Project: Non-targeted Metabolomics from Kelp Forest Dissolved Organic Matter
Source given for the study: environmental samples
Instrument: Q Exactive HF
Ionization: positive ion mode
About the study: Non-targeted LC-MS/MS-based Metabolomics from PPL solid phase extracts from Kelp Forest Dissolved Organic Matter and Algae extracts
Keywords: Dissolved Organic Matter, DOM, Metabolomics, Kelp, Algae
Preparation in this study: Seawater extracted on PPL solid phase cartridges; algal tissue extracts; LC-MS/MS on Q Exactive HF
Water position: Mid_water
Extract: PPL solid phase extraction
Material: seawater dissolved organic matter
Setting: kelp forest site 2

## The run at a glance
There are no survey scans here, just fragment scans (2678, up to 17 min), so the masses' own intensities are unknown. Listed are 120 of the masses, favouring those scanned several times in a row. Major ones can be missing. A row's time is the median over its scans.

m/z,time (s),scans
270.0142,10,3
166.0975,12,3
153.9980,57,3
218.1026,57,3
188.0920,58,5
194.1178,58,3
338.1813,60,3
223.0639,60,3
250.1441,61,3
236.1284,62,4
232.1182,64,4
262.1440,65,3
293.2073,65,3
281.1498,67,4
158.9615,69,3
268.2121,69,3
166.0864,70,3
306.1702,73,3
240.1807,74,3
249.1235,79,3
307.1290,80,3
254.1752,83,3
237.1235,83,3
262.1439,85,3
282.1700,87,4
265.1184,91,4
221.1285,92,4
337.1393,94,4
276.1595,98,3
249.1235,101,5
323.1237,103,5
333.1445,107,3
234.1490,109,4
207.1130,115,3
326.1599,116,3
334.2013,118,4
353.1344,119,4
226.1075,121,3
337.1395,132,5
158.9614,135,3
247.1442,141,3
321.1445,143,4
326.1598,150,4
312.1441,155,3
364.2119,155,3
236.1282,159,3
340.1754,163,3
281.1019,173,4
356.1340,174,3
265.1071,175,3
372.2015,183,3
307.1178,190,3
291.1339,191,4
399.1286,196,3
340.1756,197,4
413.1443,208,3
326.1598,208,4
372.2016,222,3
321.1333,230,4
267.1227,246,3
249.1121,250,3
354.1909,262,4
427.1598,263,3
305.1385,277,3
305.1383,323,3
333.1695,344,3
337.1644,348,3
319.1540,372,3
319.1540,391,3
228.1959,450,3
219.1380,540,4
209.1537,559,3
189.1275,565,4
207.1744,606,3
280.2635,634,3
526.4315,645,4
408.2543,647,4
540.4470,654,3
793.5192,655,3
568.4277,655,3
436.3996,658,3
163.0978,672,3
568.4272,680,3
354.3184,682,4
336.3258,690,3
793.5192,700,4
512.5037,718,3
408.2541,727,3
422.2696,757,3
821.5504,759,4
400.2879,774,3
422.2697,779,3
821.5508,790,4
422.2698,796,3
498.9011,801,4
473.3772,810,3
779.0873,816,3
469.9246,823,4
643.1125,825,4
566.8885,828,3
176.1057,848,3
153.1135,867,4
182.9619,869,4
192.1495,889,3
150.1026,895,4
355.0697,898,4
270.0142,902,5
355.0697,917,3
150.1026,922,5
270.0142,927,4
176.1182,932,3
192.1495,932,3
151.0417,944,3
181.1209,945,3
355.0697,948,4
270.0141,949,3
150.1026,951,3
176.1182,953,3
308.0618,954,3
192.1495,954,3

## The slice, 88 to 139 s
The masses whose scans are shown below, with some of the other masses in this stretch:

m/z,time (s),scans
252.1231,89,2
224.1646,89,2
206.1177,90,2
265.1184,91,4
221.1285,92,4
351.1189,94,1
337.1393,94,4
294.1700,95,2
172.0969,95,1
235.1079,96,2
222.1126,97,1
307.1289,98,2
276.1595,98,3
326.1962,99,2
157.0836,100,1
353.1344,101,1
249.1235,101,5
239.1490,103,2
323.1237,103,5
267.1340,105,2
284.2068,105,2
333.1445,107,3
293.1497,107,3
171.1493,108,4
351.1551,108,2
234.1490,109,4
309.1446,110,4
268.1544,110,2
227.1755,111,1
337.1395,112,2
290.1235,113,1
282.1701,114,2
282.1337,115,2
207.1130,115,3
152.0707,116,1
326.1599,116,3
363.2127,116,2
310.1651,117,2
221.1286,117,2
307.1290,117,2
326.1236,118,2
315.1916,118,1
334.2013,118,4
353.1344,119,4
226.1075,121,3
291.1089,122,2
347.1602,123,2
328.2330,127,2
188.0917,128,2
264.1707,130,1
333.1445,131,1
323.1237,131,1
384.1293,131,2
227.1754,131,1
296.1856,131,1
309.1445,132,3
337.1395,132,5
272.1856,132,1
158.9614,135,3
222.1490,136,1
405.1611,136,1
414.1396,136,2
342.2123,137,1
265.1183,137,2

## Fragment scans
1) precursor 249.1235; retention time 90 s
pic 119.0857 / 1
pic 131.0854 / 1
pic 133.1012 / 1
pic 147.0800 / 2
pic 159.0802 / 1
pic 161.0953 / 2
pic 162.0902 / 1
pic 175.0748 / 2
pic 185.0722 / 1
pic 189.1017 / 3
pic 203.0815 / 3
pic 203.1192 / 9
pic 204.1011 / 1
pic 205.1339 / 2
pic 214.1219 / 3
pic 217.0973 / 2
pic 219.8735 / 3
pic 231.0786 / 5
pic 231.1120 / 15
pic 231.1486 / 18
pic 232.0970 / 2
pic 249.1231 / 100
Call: Ion formula C13H17N2O3+; adduct and structure open. This scan alone may not settle the call.

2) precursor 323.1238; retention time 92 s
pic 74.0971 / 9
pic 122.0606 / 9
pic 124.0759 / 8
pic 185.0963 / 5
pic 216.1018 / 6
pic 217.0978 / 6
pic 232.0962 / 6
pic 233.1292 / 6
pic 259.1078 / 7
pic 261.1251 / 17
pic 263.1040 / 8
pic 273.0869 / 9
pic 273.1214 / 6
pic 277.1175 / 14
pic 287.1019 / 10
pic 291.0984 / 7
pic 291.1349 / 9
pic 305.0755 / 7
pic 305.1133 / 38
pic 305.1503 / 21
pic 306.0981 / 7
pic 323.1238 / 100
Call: Ion formula C15H19N2O6+; adduct and structure open. (p = 0.99).
Annotated peaks:
- 74.0971: C4H12N+
- 122.0606: C7H8NO+
- 124.0759: C7H10NO+
- 185.0963: C13H13O+
- 216.1018: C13H14NO2+
- 217.0978: C12H13N2O2+
- 233.1292: C13H17N2O2+ (C2H2O4 lost)
- 259.1078: C14H15N2O3+ (CH2O2 + H2O lost)
- 263.1040: C13H15N2O4+ (C2H4O2 lost)
- 273.0869: C14H13N2O4+
- 291.0984: C14H15N2O5+ (CH4O lost)
- 305.1133: C15H17N2O5+ (H2O lost)
- 306.0981: C15H16NO6+ (NH3 lost)
- 323.1238: C15H19N2O6+ precursor

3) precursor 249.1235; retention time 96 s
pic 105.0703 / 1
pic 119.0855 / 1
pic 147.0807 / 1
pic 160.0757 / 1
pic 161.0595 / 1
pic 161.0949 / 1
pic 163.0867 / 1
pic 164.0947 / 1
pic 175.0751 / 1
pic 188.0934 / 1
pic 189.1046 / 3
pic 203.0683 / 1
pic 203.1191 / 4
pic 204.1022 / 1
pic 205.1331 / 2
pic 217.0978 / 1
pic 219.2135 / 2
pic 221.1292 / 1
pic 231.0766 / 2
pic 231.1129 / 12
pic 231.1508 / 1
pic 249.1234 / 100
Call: Likely formula C13H16N2O3 ([M+H]+, ion C13H17N2O3+). (p = 0.71).
Annotated peaks:
- 105.0703: C8H9+
- 119.0855: C9H11+
- 147.0807: C10H11O+
- 160.0757: C10H10NO+ (C3H7NO2 lost)
- 161.0595: C10H9O2+ (C3H8N2O lost)
- 163.0867: C9H11N2O+ (C4H6O2 lost)
- 175.0751: C11H11O2+ (C2H6N2O lost)
- 203.1191: C12H15N2O+ (CH2O2 lost)
- 204.1022: C12H14NO2+ (CH3NO lost)
- 205.1331: C12H17N2O+ (CO2 lost)
- 217.0978: C12H13N2O2+ (CH4O lost)
- 221.1292: C12H17N2O2+ (CO lost)
- 231.1129: C13H15N2O2+ (H2O lost)
- 249.1234: C13H17N2O3+ precursor

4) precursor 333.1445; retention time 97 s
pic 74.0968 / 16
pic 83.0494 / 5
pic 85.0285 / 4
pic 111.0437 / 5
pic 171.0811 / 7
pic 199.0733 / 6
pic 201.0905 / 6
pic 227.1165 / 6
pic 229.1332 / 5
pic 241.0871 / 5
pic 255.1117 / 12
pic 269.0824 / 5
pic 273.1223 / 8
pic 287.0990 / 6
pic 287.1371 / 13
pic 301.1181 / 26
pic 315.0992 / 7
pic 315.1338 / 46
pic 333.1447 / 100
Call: Likely formula C17H20N2O5 ([M+H]+, ion C17H21N2O5+). (p = 0.83).
Annotated peaks:
- 74.0968: C4H12N+
- 83.0494: C5H7O+
- 85.0285: C4H5O2+
- 111.0437: C6H7O2+
- 171.0811: C12H11O+
- 201.0905: C13H13O2+
- 227.1165: C11H17NO4+•
- 229.1332: C14H17N2O+
- 241.0871: C15H13O3+ (C2H8N2O2 lost)
- 255.1117: C12H17NO5+•
- 269.0824: C16H13O4+
- 301.1181: C16H17N2O4+ (CH4O lost)
- 315.1338: C17H19N2O4+ (H2O lost)
- 333.1447: C17H21N2O5+ precursor

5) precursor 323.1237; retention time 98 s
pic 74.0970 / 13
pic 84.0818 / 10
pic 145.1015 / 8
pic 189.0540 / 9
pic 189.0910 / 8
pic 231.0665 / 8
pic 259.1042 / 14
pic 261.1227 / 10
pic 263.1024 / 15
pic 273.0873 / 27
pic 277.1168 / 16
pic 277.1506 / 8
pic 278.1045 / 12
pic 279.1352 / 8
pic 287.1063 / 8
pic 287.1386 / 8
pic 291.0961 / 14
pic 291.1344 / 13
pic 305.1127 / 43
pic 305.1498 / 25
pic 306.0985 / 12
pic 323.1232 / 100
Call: Ion formula C15H19N2O6+; adduct and structure open.

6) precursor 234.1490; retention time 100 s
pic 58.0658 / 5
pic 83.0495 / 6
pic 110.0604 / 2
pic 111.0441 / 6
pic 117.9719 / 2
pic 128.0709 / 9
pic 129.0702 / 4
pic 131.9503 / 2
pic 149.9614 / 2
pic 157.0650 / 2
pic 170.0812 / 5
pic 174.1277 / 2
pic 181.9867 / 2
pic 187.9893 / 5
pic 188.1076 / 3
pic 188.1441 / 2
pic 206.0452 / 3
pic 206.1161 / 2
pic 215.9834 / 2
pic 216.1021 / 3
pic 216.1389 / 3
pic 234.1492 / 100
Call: Ion formula C14H20NO2+; adduct and structure open. (p = 0.93).
Annotated peaks:
- 58.0658: C3H8N+
- 83.0495: C5H7O+
- 110.0604: C6H8NO+
- 111.0441: C6H7O2+
- 128.0709: C6H10NO2+
- 129.0702: C10H9+
- 157.0650: C11H9O+
- 174.1277: C12H16N+ (C2H4O2 lost)
- 188.1076: C12H14NO+ (C2H6O lost)
- 188.1441: C13H18N+ (CH2O2 lost)
- 216.1389: C14H18NO+ (H2O lost)
- 234.1492: C14H20NO2+ precursor

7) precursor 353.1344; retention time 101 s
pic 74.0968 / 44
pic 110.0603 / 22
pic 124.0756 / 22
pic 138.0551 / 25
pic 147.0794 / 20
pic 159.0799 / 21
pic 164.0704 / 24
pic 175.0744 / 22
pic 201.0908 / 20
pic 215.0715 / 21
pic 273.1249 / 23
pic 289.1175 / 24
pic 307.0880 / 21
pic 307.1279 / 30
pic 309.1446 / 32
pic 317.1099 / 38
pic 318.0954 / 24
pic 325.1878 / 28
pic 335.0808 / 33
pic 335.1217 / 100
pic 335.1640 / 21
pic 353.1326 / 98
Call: Best ion formula, uncertain: C16H21N2O7+. This scan alone may not settle the call.

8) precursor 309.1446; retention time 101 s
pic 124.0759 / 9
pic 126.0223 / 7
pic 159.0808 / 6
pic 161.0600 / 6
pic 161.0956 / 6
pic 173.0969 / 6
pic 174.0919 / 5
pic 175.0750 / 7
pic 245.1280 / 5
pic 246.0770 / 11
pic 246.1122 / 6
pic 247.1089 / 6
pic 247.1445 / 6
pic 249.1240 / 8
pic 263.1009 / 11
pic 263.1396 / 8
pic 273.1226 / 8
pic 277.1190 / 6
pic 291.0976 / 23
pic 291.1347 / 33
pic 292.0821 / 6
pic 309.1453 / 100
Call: Ion formula C15H21N2O5+; adduct and structure open. (p = 0.99).
Annotated peaks:
- 124.0759: C7H10NO+
- 159.0808: C11H11O+
- 161.0600: C10H9O2+
- 161.0956: C11H13O+
- 173.0969: C12H13O+
- 174.0919: C11H12NO+
- 175.0750: C11H11O2+
- 246.0770: C13H12NO4+
- 246.1122: C14H16NO3+ (CH5NO2 lost)
- 247.1089: C13H15N2O3+ (C2H6O2 lost)
- 247.1445: C14H19N2O2+ (CH2O3 lost)
- 249.1240: C13H17N2O3+ (C2H4O2 lost)
- 263.1396: C14H19N2O3+ (CH2O2 lost)
- 277.1190: C14H17N2O4+ (CH4O lost)
- 291.1347: C15H19N2O4+ (H2O lost)
- 309.1453: C15H21N2O5+ precursor

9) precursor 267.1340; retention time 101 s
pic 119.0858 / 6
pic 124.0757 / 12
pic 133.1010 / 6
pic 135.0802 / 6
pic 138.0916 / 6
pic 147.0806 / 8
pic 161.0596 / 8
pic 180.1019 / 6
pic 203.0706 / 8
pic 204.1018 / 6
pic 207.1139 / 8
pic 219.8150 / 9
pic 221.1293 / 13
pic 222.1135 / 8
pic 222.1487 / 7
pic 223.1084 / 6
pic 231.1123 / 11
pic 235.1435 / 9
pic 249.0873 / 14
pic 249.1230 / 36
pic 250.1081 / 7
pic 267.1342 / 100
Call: Best ion formula, uncertain: C13H19N2O4+. (p = 0.85).
Annotated peaks:
- 119.0858: C9H11+
- 124.0757: C7H10NO+
- 133.1010: C10H13+
- 135.0802: C9H11O+
- 138.0916: C8H12NO+
- 147.0806: C10H11O+
- 161.0596: C10H9O2+
- 180.1019: C10H14NO2+ (C3H5NO2 lost)
- 203.0706: C12H11O3+
- 204.1018: C12H14NO2+ (CH5NO2 lost)
- 207.1139: C11H15N2O2+ (C2H4O2 lost)
- 221.1293: C12H17N2O2+ (CH2O2 lost)
- 222.1135: C12H16NO3+ (CH3NO lost)
- 223.1084: C11H15N2O3+ (C2H4O lost)
- 249.1230: C13H17N2O3+ (H2O lost)
- 250.1081: C13H16NO4+ (NH3 lost)
- 267.1342: C13H19N2O4+ precursor

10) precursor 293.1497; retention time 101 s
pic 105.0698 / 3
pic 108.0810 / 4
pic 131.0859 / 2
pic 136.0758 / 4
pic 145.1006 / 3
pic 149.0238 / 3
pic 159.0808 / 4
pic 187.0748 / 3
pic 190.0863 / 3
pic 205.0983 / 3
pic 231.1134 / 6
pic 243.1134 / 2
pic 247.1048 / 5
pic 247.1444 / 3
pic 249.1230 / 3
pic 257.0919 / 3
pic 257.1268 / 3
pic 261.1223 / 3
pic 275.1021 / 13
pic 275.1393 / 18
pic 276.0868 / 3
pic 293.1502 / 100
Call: Ion formula C15H21N2O4+; adduct and structure open. (p = 0.98).
Annotated peaks:
- 105.0698: C8H9+
- 108.0810: C7H10N+
- 131.0859: C10H11+
- 136.0758: C8H10NO+
- 145.1006: C11H13+
- 149.0238: C8H5O3+
- 159.0808: C11H11O+
- 187.0748: C12H11O2+
- 190.0863: C11H12NO2+
- 205.0983: C11H13N2O2+ (C4H8O2 lost)
- 231.1134: C13H15N2O2+ (C2H6O2 lost)
- 243.1134: C14H15N2O2+
- 247.1444: C14H19N2O2+ (CH2O2 lost)
- 249.1230: C13H17N2O3+ (C2H4O lost)
- 275.1393: C15H19N2O3+ (H2O lost)
- 293.1502: C15H21N2O4+ precursor

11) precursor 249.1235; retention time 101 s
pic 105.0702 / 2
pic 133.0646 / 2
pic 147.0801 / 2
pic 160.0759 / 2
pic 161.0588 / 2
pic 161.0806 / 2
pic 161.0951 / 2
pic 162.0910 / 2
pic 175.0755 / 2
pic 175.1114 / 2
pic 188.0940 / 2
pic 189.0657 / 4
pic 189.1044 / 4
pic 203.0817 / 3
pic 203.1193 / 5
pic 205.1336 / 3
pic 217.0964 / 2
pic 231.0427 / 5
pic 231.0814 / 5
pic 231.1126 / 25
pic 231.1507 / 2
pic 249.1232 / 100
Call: Ion formula C13H17N2O3+; adduct and structure open. (p = 1.00).
Annotated peaks:
- 105.0702: C8H9+
- 133.0646: C9H9O+
- 147.0801: C10H11O+
- 160.0759: C10H10NO+ (C3H7NO2 lost)
- 162.0910: C10H12NO+ (C3H5NO2 lost)
- 175.0755: C11H11O2+ (C2H6N2O lost)
- 175.1114: C12H15O+ (CH2N2O2 lost)
- 189.0657: C10H9N2O2+ (C3H8O lost)
- 203.0817: C11H11N2O2+ (C2H6O lost)
- 203.1193: C12H15N2O+ (CH2O2 lost)
- 205.1336: C12H17N2O+ (CO2 lost)
- 231.1126: C13H15N2O2+ (H2O lost)
- 249.1232: C13H17N2O3+ precursor

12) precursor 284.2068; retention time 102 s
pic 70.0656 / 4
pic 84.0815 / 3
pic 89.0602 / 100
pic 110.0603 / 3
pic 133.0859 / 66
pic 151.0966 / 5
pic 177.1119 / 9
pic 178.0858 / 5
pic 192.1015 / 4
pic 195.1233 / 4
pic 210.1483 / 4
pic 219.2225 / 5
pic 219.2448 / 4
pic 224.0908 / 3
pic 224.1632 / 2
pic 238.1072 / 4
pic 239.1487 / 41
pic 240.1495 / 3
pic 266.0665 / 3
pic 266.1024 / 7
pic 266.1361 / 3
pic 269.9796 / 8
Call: Tentatively 3,6,9,12,15-Pentaoxaheptadecan-1-ol, CCOCCOCCOCCOCCOCCO (C12H26O6, [M+NH4]+). (p = 0.52).
Possible structures for C12H26O6 [M+NH4]+ (probability):
- 0.52 3,6,9,12,15-Pentaoxaheptadecan-1-ol, CCOCCOCCOCCOCCOCCO
- 0.48 other
Annotated peaks:
- 89.0602: C4H9O2+
- 133.0859: C6H13O3+
- 151.0966: C6H15O4+
- 195.1233: C8H19O5+ (C4H11NO lost)
- 239.1487: C10H23O6+ (C2H7N lost)

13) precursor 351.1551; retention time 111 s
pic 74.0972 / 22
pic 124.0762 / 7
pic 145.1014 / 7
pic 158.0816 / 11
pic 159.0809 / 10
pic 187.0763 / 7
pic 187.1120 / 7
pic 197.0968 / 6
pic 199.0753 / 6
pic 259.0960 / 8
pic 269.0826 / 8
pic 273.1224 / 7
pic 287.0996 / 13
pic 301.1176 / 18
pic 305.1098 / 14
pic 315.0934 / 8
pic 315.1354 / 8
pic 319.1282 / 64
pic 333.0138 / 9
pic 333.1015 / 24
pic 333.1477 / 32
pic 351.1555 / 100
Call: Best ion formula, uncertain: C17H23N2O6+. This scan alone may not settle the call.

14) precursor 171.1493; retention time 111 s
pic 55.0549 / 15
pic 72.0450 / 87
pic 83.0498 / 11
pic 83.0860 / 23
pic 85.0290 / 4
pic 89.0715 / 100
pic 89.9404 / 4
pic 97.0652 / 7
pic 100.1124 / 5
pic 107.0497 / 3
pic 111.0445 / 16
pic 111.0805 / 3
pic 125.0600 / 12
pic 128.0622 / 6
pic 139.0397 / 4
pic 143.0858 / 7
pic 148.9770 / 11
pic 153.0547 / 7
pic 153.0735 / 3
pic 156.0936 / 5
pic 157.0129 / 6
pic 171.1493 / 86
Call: Tentatively 3-Cyclohexyl-1,1-dimethylurea, CN(C)C(=O)NC1CCCCC1 (C9H18N2O, [M+H]+). (p = 0.63).
Possible structures for C9H18N2O [M+H]+ (probability):
- 0.63 3-Cyclohexyl-1,1-dimethylurea, CN(C)C(=O)NC1CCCCC1
- 0.37 other
Annotated peaks:
- 55.0549: C4H7+
- 72.0450: C3H6NO+ (C6H13N lost)
- 83.0498: C5H7O+ (C4H12N2 lost)
- 83.0860: C6H11+ (C3H8N2O lost)
- 89.0715: C3H9N2O+ (C6H10 lost)
- 97.0652: C6H9O+ (C3H10N2 lost)
- 100.1124: C6H14N+ (C3H5NO lost)
- 171.1493: C9H19N2O+ precursor

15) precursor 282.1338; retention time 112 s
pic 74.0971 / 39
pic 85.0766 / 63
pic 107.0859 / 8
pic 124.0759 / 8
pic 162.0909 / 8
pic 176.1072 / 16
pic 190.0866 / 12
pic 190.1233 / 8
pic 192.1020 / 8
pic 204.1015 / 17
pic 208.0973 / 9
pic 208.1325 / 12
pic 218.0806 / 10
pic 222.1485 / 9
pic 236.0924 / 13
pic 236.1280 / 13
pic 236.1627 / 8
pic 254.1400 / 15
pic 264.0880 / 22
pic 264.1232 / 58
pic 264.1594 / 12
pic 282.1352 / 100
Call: Likely formula C14H19NO5 ([M+H]+, ion C14H20NO5+). (p = 0.81).
Annotated peaks:
- 74.0971: C4H12N+
- 107.0859: C8H11+
- 124.0759: C7H10NO+
- 162.0909: C10H12NO+
- 176.1072: C11H14NO+
- 190.0866: C11H12NO2+ (C3H8O3 lost)
- 190.1233: C12H16NO+ (C2H4O4 lost)
- 192.1020: C11H14NO2+ (C3H6O3 lost)
- 204.1015: C12H14NO2+ (C2H6O3 lost)
- 208.0973: C11H14NO3+ (C3H6O2 lost)
- 236.0924: C12H14NO4+ (C2H6O lost)
- 236.1280: C13H18NO3+ (CH2O2 lost)
- 254.1400: C13H20NO4+ (CO lost)
- 264.1232: C14H18NO4+ (H2O lost)
- 282.1352: C14H20NO5+ precursor

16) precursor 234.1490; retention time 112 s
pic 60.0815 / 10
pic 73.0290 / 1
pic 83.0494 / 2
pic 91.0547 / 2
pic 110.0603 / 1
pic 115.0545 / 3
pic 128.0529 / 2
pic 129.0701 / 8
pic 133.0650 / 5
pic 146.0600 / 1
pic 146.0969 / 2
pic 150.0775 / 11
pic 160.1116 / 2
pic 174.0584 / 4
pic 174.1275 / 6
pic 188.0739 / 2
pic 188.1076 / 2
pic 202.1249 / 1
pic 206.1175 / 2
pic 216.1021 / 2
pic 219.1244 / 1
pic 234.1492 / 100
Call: Ion formula C14H20NO2+; adduct and structure open. (p = 0.97).
Annotated peaks:
- 60.0815: C3H10N+
- 73.0290: C3H5O2+
- 83.0494: C5H7O+
- 91.0547: C7H7+
- 110.0603: C6H8NO+
- 115.0545: C9H7+
- 129.0701: C10H9+
- 133.0650: C9H9O+
- 146.0600: C9H8NO+ (C5H12O lost)
- 146.0969: C10H12N+ (C4H8O2 lost)
- 160.1116: C11H14N+ (C3H6O2 lost)
- 174.1275: C12H16N+ (C2H4O2 lost)
- 188.1076: C12H14NO+ (C2H6O lost)
- 206.1175: C12H16NO2+ (C2H4 lost)
- 234.1492: C14H20NO2+ precursor

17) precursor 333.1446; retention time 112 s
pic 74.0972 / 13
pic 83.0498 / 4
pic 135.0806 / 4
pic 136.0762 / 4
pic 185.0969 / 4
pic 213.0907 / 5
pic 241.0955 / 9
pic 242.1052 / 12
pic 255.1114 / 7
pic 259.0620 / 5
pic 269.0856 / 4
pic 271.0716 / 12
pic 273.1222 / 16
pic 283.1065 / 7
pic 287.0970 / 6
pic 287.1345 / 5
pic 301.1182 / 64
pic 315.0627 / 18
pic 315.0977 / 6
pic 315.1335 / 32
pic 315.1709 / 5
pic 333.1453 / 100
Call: Ion formula C17H21N2O5+; adduct and structure open. This scan alone may not settle the call. (p = 0.95).
Annotated peaks:
- 74.0972: C4H12N+
- 83.0498: C5H7O+
- 135.0806: C9H11O+
- 136.0762: C8H10NO+
- 185.0969: C13H13O+
- 213.0907: C14H13O2+
- 241.0955: C11H15NO5+•
- 242.1052: C14H14N2O2+•
- 255.1114: C12H17NO5+•
- 271.0716: C14H11N2O4+
- 301.1182: C16H17N2O4+ (CH4O lost)
- 333.1453: C17H21N2O5+ precursor

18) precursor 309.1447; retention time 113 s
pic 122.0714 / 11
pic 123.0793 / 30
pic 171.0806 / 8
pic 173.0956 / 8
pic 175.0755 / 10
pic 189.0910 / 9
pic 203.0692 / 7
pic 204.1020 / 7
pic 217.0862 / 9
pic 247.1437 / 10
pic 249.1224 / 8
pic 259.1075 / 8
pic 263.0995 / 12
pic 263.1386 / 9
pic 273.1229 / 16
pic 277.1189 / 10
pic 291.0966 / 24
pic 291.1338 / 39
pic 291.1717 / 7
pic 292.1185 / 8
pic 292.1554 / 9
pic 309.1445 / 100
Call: Likely formula C15H20N2O5 ([M+H]+, ion C15H21N2O5+). (p = 0.77).
Annotated peaks:
- 171.0806: C12H11O+
- 173.0956: C12H13O+
- 175.0755: C11H11O2+
- 189.0910: C12H13O2+
- 204.1020: C12H14NO2+
- 217.0862: C13H13O3+ (C2H8N2O2 lost)
- 259.1075: C14H15N2O3+
- 277.1189: C14H17N2O4+ (CH4O lost)
- 291.1338: C15H19N2O4+ (H2O lost)
- 292.1185: C15H18NO5+ (NH3 lost)
- 309.1445: C15H21N2O5+ precursor

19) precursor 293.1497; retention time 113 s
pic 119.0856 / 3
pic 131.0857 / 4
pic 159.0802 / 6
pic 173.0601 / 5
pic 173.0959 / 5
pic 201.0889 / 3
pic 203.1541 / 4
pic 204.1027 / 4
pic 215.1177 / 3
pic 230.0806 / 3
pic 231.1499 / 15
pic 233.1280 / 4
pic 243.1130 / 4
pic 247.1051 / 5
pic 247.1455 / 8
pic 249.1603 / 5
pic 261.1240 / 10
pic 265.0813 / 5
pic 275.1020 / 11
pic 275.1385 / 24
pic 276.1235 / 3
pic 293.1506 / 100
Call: Best ion formula, uncertain: C15H21N2O4+. (p = 0.79).
Annotated peaks:
- 119.0856: C9H11+
- 131.0857: C10H11+
- 159.0802: C11H11O+
- 173.0601: C11H9O2+
- 173.0959: C12H13O+
- 203.1541: C13H19N2+ (C2H2O4 lost)
- 204.1027: C12H14NO2+ (C3H7NO2 lost)
- 215.1177: C13H15N2O+ (C2H6O3 lost)
- 231.1499: C14H19N2O+ (CH2O3 lost)
- 243.1130: C14H15N2O2+
- 247.1455: C14H19N2O2+ (CH2O2 lost)
- 249.1603: C14H21N2O2+ (CO2 lost)
- 261.1240: C14H17N2O3+ (CH4O lost)
- 276.1235: C15H18NO4+ (NH3 lost)
- 293.1506: C15H21N2O4+ precursor

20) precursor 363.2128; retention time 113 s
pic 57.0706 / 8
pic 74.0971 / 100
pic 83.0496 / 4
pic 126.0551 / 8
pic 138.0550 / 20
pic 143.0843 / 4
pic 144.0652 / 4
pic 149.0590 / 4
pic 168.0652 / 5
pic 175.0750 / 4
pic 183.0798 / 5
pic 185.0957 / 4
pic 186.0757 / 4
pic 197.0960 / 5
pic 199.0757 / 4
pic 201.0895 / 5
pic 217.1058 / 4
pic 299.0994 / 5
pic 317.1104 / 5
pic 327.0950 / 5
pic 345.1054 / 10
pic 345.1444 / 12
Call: Ranked ion formulas (unconfirmed): C16H31N2O7+, score 0.19. Fragments with one fitting formula: 138.0550 C7H8NO2+, 126.0551 C6H8NO2+, 74.0971 C4H12N+.

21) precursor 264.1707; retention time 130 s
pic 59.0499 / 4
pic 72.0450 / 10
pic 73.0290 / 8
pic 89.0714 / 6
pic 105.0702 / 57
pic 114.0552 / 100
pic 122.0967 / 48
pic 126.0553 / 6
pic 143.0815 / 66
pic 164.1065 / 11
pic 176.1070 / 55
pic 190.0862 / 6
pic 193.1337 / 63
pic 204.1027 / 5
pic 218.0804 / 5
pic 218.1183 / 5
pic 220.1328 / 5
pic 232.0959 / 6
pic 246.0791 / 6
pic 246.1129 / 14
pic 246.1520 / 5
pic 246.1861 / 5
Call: Likely formula C14H21N3O2 ([M+H]+, ion C14H22N3O2+). (p = 0.96).
Annotated peaks:
- 72.0450: C3H6NO+
- 73.0290: C3H5O2+
- 89.0714: C3H9N2O+
- 105.0702: C8H9+
- 114.0552: C5H8NO2+
- 122.0967: C8H12N+
- 126.0553: C6H8NO2+
- 143.0815: C6H11N2O2+
- 164.1065: C10H14NO+
- 176.1070: C11H14NO+ (C3H8N2O lost)
- 190.0862: C11H12NO2+ (C3H10N2 lost)
- 193.1337: C11H17N2O+ (C3H5NO lost)
- 204.1027: C12H14NO2+ (C2H8N2 lost)
- 218.1183: C13H16NO2+ (CH6N2 lost)
- 220.1328: C13H18NO2+ (CH4N2 lost)

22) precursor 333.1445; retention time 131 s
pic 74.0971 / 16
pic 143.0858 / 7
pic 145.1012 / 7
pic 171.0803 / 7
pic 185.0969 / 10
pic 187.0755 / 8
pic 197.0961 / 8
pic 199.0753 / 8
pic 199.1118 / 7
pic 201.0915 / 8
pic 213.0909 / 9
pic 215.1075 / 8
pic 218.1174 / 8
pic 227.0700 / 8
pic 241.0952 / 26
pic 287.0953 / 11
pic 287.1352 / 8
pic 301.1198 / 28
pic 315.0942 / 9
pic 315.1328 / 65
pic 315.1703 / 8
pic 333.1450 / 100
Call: Best ion formula, uncertain: C17H21N2O5+. This ion alone may not settle the call. (p = 0.83).
Annotated peaks:
- 74.0971: C4H12N+
- 143.0858: C11H11+
- 145.1012: C11H13+
- 171.0803: C12H11O+
- 185.0969: C13H13O+
- 187.0755: C12H11O2+
- 197.0961: C14H13O+
- 199.0753: C13H11O2+
- 199.1118: C14H15O+
- 201.0915: C13H13O2+
- 213.0909: C14H13O2+
- 215.1075: C14H15O2+
- 218.1174: C13H16NO2+
- 227.0700: C14H11O3+
- 241.0952: C11H15NO5+•
- 301.1198: C16H17N2O4+ (CH4O lost)
- 333.1450: C17H21N2O5+ precursor

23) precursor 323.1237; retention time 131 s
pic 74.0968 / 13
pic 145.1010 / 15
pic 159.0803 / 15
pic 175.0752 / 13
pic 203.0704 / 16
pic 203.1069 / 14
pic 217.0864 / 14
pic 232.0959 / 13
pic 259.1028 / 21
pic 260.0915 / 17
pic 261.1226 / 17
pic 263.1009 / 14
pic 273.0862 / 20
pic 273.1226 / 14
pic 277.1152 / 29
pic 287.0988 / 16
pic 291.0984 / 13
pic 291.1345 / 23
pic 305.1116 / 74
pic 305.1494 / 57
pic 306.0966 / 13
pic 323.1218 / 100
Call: Losses from the precursor: CH4O to 291.0984. Fragments with one fitting formula: 145.1010 C11H13+, 74.0968 C4H12N+.

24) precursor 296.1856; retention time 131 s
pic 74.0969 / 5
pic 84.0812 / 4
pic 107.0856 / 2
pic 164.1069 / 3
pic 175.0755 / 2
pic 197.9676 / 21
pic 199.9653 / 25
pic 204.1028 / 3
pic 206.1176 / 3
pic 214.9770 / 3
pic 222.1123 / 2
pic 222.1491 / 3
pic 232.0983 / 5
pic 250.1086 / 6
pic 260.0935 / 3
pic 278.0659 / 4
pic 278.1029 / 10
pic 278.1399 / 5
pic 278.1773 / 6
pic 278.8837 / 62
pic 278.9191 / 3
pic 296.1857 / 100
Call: Ion formula C16H26NO4+; adduct and structure open. This scan alone may not settle the call.

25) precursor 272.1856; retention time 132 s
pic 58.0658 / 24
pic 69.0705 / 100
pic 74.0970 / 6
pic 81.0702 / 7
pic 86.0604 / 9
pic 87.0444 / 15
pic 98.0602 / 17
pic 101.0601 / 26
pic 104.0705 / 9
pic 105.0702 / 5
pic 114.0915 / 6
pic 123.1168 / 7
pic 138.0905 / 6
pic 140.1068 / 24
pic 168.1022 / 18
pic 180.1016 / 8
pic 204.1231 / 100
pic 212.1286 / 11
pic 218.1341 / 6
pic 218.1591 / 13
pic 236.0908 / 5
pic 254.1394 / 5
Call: Best ion formula, uncertain: C14H26NO4+. (p = 0.84).
Annotated peaks:
- 58.0658: C3H8N+
- 69.0705: C5H9+
- 74.0970: C4H12N+
- 81.0702: C6H9+
- 86.0604: C4H8NO+
- 87.0444: C4H7O2+
- 98.0602: C5H8NO+
- 101.0601: C5H9O2+
- 104.0705: C4H10NO2+
- 105.0702: C8H9+
- 114.0915: C6H12NO+
- 123.1168: C9H15+
- 140.1068: C8H14NO+
- 168.1022: C9H14NO2+
- 204.1231: C9H18NO4+ (C5H8 lost)
- 212.1286: C11H18NO3+ (C3H8O lost)

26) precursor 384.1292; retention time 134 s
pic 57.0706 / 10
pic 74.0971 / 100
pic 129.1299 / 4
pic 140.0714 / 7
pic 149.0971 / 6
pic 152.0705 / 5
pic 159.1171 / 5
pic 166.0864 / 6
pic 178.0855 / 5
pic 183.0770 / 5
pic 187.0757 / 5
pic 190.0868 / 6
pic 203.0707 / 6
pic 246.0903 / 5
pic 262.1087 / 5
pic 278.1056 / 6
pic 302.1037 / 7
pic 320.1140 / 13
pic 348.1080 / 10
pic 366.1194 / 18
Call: Ranked ion formulas (unconfirmed): C17H22NO9+, score 0.90. The first would be C17H21NO9 as [M+H]+. Assuming C17H22NO9+: assigned product ions: 366.1194 C17H20NO8+, 348.1080 C17H18NO7+, 320.1140 C16H18NO6+, 302.1037 C16H16NO5+, 262.1087 C14H16NO4+, 203.0707 C12H11O3+, 190.0868 C11H12NO2+, 187.0757 C12H11O2+, 166.0864 C9H12NO2+, 159.1171 C12H15+, 152.0705 C8H10NO2+, 149.0971 C10H13O+, 140.0714 C7H10NO2+, 74.0971 C4H12N+, 57.0706 C4H9+. Losses from the precursor: H2O to 366.1194, CH2O2 + H2O to 320.1140.

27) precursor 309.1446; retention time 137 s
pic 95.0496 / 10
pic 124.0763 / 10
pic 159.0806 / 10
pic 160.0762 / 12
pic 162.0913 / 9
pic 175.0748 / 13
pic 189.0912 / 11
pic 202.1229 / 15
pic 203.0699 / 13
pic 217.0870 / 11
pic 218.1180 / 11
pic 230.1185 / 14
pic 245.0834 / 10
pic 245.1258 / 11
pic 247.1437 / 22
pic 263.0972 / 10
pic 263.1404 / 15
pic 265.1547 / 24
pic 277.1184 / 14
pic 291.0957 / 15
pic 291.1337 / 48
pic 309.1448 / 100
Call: Ion formula C15H21N2O5+; adduct and structure open. (p = 0.98).
Annotated peaks:
- 95.0496: C6H7O+
- 124.0763: C7H10NO+
- 159.0806: C11H11O+
- 160.0762: C10H10NO+
- 162.0913: C10H12NO+
- 175.0748: C11H11O2+
- 189.0912: C12H13O2+
- 202.1229: C13H16NO+
- 203.0699: C12H11O3+
- 217.0870: C13H13O3+ (C2H8N2O2 lost)
- 218.1180: C13H16NO2+ (C2H5NO3 lost)
- 230.1185: C14H16NO2+ (CH5NO3 lost)
- 247.1437: C14H19N2O2+ (CH2O3 lost)
- 263.1404: C14H19N2O3+ (CH2O2 lost)
- 265.1547: C14H21N2O3+ (CO2 lost)
- 277.1184: C14H17N2O4+ (CH4O lost)
- 291.1337: C15H19N2O4+ (H2O lost)
- 309.1448: C15H21N2O5+ precursor

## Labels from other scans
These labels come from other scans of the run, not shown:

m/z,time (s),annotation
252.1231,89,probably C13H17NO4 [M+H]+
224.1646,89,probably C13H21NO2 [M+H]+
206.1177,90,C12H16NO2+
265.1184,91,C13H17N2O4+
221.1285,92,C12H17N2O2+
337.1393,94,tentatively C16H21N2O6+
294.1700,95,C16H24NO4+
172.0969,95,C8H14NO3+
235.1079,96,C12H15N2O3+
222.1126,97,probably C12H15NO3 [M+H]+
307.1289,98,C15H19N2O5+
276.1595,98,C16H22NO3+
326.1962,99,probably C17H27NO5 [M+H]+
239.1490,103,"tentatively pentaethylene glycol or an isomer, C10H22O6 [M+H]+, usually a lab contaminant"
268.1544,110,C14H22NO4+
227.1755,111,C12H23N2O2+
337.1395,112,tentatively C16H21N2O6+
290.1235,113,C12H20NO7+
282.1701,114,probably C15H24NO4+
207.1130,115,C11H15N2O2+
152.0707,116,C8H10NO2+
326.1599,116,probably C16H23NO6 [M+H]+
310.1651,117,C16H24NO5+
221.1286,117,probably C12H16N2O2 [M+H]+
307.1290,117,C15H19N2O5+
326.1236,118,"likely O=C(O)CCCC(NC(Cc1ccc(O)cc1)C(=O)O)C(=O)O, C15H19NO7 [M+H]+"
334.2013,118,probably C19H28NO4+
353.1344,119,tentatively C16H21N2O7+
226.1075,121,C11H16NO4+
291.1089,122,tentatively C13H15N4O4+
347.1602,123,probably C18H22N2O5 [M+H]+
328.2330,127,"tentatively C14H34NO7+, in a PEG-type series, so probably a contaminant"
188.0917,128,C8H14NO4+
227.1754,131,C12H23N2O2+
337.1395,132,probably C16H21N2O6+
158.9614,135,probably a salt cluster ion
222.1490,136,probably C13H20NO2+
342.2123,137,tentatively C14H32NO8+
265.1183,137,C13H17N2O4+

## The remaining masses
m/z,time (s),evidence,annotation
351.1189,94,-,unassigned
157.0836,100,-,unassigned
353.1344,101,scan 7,tentatively C16H21N2O7+
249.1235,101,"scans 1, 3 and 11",probably C13H16N2O3 [M+H]+
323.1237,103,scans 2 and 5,C15H19N2O6+
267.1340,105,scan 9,tentatively C13H19N2O4+
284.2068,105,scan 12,"tentatively 3,6,9,12,15-Pentaoxaheptadecan-1-ol, C12H26O6 [M+NH4]+, usually a lab contaminant"
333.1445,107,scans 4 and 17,probably C17H20N2O5 [M+H]+
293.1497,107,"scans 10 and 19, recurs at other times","C15H21N2O4+ (perhaps background, or a peak's tail)"
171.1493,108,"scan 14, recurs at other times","tentatively 3-Cyclohexyl-1,1-dimethylurea, C9H18N2O [M+H]+ (perhaps background, or a peak's tail)"
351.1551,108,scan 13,tentatively C17H23N2O6+
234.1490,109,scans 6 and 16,C14H20NO2+
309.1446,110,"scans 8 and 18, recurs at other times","probably C15H20N2O5 [M+H]+ (perhaps background, or a peak's tail)"
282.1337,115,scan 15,probably C14H19NO5 [M+H]+
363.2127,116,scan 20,unassigned
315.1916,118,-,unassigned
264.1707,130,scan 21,probably C14H21N3O2 [M+H]+
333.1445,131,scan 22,tentatively C17H21N2O5+
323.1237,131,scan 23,unassigned
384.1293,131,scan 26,unassigned
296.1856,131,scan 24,probably C16H26NO4+
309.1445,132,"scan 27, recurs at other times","C15H21N2O5+ (perhaps background, or a peak's tail)"
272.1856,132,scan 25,tentatively C14H26NO4+
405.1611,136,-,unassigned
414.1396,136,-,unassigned